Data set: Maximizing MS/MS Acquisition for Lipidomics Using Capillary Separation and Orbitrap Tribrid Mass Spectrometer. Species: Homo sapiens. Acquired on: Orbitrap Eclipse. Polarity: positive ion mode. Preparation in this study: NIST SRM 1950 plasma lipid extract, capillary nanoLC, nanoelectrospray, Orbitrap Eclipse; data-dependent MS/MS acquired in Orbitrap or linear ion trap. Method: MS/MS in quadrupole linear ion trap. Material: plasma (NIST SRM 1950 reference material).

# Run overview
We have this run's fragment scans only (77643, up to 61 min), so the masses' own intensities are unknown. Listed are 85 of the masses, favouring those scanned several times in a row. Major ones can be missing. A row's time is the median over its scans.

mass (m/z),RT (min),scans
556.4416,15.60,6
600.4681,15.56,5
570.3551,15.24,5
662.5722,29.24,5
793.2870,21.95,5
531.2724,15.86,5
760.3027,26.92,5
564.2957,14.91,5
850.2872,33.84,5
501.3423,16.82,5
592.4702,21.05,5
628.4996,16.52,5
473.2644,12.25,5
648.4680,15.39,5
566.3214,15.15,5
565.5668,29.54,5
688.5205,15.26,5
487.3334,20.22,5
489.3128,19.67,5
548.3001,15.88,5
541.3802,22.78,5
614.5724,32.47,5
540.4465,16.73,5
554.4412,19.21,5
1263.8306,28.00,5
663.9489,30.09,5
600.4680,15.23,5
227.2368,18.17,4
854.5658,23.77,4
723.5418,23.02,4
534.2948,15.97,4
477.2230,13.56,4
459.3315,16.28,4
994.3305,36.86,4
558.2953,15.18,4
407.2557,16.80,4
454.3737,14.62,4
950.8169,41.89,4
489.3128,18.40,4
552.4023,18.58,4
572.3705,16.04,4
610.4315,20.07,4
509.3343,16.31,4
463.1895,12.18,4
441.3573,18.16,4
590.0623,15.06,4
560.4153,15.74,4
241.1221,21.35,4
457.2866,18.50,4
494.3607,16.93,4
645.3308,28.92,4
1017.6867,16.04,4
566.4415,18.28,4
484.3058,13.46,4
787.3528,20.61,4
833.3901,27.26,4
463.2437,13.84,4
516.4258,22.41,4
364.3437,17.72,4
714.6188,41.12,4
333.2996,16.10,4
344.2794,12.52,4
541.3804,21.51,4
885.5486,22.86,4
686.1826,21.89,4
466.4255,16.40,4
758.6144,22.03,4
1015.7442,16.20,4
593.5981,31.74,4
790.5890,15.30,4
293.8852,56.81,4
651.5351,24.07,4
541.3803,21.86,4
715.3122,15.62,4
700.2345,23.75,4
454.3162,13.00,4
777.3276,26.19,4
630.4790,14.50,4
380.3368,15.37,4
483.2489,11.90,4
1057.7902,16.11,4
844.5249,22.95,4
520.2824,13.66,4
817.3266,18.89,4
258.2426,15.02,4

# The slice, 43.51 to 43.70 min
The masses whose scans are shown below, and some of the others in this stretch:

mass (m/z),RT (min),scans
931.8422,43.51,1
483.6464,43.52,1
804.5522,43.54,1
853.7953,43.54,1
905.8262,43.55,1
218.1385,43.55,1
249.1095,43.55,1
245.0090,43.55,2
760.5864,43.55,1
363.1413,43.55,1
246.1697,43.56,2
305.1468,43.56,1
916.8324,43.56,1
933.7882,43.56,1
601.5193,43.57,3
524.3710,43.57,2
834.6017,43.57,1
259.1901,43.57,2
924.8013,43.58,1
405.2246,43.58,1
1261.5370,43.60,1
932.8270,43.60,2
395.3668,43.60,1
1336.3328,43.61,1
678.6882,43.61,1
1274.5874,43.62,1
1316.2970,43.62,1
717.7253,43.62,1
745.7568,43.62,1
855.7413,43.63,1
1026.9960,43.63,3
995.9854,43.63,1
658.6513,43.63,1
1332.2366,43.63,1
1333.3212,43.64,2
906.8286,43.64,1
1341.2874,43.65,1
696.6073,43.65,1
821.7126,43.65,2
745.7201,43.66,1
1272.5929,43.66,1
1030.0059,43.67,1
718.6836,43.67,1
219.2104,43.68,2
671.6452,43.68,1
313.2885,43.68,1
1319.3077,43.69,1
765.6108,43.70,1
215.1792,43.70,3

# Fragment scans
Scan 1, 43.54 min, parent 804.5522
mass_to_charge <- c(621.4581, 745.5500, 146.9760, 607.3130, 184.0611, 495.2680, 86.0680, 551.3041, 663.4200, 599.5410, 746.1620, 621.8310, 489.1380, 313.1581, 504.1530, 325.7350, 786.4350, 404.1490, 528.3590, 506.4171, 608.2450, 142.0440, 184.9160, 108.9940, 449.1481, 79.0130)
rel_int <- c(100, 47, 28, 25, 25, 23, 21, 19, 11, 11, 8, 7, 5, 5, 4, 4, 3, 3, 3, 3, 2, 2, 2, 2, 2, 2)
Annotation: Ion formula probably C44H80NNaO8P+.

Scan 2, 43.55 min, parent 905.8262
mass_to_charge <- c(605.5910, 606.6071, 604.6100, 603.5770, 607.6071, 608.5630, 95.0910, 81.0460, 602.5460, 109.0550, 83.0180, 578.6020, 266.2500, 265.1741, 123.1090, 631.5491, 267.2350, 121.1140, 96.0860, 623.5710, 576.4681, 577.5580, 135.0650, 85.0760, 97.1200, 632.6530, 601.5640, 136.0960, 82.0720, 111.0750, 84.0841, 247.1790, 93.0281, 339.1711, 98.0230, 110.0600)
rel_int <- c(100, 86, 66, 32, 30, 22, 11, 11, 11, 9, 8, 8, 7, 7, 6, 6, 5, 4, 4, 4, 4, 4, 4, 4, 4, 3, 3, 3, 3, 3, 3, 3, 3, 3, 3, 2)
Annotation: Ion formula probably C56H109N2O6+. Another ion of the same compound would help confirm this.

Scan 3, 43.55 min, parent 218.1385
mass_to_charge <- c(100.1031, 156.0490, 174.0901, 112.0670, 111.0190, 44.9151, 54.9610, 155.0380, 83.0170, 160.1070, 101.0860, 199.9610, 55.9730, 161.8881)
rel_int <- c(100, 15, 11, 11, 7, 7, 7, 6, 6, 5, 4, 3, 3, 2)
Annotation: Ion formula probably C10H20NO4+. Much of the strong signal is not assigned to this ion.

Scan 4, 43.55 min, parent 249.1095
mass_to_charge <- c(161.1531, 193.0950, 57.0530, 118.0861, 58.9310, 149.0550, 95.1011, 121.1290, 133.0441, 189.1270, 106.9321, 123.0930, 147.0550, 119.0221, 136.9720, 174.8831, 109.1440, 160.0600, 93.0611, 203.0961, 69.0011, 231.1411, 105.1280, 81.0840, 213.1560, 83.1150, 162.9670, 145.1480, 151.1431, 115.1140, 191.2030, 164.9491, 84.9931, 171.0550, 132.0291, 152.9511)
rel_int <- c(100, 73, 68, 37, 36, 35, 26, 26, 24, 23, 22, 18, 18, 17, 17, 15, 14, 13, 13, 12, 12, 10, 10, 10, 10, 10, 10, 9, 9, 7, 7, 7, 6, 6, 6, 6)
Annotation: The ion is C12H18NaO4+. Another ion of the same compound would help confirm this. Much of the strong signal is not assigned to this ion.

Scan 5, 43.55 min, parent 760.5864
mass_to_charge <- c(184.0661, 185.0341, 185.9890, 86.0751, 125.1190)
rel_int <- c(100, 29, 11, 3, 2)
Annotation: The ion is C42H83NO8P+. A better scan would help confirm this.

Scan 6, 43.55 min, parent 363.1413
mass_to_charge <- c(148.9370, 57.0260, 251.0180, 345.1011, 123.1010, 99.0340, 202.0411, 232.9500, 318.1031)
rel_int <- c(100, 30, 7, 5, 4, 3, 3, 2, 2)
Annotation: Ion formula probably C17H24NaO7+. Another ion of the same compound would help confirm this. Much of the strong signal is not assigned to this ion.

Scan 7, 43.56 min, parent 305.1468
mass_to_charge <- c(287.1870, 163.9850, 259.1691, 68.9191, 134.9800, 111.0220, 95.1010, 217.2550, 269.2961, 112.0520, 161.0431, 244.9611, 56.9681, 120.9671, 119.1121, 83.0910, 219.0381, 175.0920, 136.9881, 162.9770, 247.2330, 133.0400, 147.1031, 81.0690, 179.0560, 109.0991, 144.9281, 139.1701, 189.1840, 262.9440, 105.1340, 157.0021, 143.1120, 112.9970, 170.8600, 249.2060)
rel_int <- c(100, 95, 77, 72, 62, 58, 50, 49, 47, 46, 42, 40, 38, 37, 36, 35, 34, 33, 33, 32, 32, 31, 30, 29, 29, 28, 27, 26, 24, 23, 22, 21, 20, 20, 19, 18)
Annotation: Ion formula probably C14H22N2NaO4+. Another ion of the same compound would help confirm this. Much of the strong signal is not assigned to this ion.

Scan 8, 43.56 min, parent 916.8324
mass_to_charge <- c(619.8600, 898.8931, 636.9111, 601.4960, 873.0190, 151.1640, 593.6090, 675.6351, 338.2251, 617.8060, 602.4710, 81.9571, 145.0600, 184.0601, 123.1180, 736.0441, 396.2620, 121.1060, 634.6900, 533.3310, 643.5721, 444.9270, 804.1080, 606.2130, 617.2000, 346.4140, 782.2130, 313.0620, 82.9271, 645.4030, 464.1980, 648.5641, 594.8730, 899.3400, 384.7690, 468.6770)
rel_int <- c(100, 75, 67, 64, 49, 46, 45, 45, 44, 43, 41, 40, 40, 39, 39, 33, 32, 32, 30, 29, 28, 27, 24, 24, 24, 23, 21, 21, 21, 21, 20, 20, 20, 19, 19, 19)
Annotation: Ion formula probably C58H110NO6+. Much of the strong signal is not assigned to this ion.

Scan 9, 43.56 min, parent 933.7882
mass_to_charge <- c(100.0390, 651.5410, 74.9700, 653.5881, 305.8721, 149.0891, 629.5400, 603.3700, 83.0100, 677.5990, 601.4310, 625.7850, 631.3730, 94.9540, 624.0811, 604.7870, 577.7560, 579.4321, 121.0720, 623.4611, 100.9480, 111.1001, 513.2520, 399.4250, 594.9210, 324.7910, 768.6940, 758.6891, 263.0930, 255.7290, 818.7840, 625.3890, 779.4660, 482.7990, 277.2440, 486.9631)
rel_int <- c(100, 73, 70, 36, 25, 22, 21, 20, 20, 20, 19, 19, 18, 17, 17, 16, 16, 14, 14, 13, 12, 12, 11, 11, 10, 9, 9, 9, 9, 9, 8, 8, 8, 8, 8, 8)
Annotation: Ion formula probably C59H106NaO6+. Another ion of the same compound would help confirm this.

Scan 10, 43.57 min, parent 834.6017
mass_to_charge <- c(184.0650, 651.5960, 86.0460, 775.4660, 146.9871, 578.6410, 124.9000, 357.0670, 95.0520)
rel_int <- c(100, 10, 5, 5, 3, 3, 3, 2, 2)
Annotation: The ion is C48H85NO8P+. Estimated probability 0.98. Class: Glycerophospholipids. A better scan would help confirm this.

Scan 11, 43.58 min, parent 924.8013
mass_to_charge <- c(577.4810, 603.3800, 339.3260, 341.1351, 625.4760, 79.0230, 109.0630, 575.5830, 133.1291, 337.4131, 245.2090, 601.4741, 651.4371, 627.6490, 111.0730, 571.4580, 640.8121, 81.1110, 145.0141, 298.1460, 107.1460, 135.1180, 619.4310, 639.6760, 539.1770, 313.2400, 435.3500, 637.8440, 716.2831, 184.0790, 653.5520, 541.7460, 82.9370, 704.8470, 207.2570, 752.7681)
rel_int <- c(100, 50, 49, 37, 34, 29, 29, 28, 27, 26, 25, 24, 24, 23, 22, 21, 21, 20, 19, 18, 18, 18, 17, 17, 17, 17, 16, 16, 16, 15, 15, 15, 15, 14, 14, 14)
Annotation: The ion is C59H106NO6+.

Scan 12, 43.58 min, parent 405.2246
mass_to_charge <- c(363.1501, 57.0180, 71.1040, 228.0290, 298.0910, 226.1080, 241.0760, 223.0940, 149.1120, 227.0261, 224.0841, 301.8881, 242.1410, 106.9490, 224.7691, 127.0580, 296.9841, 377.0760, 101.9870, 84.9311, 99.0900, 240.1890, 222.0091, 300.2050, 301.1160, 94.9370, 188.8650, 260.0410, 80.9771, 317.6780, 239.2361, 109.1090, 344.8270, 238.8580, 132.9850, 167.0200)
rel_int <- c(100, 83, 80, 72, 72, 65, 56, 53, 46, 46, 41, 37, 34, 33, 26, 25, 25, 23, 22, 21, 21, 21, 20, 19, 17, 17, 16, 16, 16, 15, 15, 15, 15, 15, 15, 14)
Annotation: Ion formula probably C21H34NaO6+. Another ion of the same compound would help confirm this.

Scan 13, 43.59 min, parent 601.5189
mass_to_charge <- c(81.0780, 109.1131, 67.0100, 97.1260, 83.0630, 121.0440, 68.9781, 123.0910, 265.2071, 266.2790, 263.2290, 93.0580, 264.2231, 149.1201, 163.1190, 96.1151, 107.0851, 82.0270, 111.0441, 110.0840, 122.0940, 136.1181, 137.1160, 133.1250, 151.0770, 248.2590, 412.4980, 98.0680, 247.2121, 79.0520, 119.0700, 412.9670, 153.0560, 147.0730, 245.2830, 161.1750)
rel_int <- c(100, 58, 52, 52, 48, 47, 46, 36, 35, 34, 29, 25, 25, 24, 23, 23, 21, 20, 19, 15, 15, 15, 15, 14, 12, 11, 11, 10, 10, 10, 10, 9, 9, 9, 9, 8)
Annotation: Ion formula probably C39H69O4+. A better scan would help confirm this. Much of the strong signal is not assigned to this ion.

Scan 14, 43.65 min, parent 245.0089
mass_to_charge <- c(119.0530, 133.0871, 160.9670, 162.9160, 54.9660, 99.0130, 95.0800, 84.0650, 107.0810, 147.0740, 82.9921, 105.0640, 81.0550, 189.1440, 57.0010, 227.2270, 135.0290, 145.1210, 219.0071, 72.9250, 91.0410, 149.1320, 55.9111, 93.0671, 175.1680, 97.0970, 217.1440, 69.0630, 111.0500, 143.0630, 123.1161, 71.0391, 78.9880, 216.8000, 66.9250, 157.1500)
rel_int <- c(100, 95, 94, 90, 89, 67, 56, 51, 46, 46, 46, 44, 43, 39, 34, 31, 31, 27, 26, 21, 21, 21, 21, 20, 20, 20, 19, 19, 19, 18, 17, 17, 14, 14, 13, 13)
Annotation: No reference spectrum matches. No confident formula.

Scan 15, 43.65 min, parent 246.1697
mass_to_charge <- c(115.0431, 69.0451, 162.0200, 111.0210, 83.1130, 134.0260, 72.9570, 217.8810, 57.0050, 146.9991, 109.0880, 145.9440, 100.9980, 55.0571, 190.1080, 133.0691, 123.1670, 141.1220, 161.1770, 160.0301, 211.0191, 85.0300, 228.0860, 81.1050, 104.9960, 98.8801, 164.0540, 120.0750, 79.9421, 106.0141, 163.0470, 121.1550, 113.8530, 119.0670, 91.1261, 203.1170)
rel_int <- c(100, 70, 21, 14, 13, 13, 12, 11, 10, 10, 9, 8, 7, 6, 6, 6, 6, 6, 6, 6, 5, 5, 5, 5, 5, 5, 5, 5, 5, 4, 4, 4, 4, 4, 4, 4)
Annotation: Ion formula probably C12H24NO4+. Much of the strong signal is not assigned to this ion.

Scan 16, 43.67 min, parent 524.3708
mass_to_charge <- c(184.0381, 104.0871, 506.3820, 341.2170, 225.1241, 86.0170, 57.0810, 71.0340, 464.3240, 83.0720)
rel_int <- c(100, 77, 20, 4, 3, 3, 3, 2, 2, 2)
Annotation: Ion formula probably C26H55NO7P+. A better scan would help confirm this.

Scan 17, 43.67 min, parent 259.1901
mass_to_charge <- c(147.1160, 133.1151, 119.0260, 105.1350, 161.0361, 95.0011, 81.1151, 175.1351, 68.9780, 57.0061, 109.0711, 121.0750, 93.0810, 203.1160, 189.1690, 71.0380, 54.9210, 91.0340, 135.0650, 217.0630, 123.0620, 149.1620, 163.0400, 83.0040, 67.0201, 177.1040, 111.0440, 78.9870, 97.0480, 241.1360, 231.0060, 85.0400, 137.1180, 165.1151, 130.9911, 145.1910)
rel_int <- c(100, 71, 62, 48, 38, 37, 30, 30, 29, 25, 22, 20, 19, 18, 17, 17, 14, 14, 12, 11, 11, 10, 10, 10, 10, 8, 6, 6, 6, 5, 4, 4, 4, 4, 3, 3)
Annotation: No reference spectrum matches. No confident formula.

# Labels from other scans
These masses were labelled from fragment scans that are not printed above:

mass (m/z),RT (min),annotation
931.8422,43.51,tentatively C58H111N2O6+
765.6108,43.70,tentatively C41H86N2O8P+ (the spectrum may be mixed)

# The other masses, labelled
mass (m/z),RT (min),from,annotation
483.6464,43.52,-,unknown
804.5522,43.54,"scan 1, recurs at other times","tentatively C44H80NNaO8P+ (perhaps background, or a peak's tail)"
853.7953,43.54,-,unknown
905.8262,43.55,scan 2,tentatively C56H109N2O6+
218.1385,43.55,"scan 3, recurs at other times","tentatively C10H20NO4+ (the spectrum may be mixed) (perhaps background, or a peak's tail)"
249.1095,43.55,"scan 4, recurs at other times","probably C12H18NaO4+ (the spectrum may be mixed) (perhaps background, or a peak's tail)"
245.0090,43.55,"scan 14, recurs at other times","unknown (perhaps background, or a peak's tail)"
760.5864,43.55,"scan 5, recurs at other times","probably C42H83NO8P+ (perhaps background, or a peak's tail)"
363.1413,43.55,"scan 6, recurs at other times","tentatively C17H24NaO7+ (the spectrum may be mixed) (perhaps background, or a peak's tail)"
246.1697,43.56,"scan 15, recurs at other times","tentatively C12H24NO4+ (the spectrum may be mixed) (perhaps background, or a peak's tail)"
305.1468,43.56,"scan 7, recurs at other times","tentatively C14H22N2NaO4+ (the spectrum may be mixed) (perhaps background, or a peak's tail)"
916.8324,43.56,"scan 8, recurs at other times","tentatively C58H110NO6+ (the spectrum may be mixed) (perhaps background, or a peak's tail)"
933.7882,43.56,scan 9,tentatively C59H106NaO6+
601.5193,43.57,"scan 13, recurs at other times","tentatively C39H69O4+ (the spectrum may be mixed) (perhaps background, or a peak's tail)"
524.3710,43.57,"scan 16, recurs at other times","tentatively C26H55NO7P+ (perhaps background, or a peak's tail)"
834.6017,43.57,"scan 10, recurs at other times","probably C48H85NO8P+ (perhaps background, or a peak's tail)"
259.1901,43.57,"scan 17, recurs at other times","unknown (perhaps background, or a peak's tail)"
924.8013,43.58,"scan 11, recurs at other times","probably C59H106NO6+ (perhaps background, or a peak's tail)"
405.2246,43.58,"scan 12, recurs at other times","tentatively C21H34NaO6+ (perhaps background, or a peak's tail)"
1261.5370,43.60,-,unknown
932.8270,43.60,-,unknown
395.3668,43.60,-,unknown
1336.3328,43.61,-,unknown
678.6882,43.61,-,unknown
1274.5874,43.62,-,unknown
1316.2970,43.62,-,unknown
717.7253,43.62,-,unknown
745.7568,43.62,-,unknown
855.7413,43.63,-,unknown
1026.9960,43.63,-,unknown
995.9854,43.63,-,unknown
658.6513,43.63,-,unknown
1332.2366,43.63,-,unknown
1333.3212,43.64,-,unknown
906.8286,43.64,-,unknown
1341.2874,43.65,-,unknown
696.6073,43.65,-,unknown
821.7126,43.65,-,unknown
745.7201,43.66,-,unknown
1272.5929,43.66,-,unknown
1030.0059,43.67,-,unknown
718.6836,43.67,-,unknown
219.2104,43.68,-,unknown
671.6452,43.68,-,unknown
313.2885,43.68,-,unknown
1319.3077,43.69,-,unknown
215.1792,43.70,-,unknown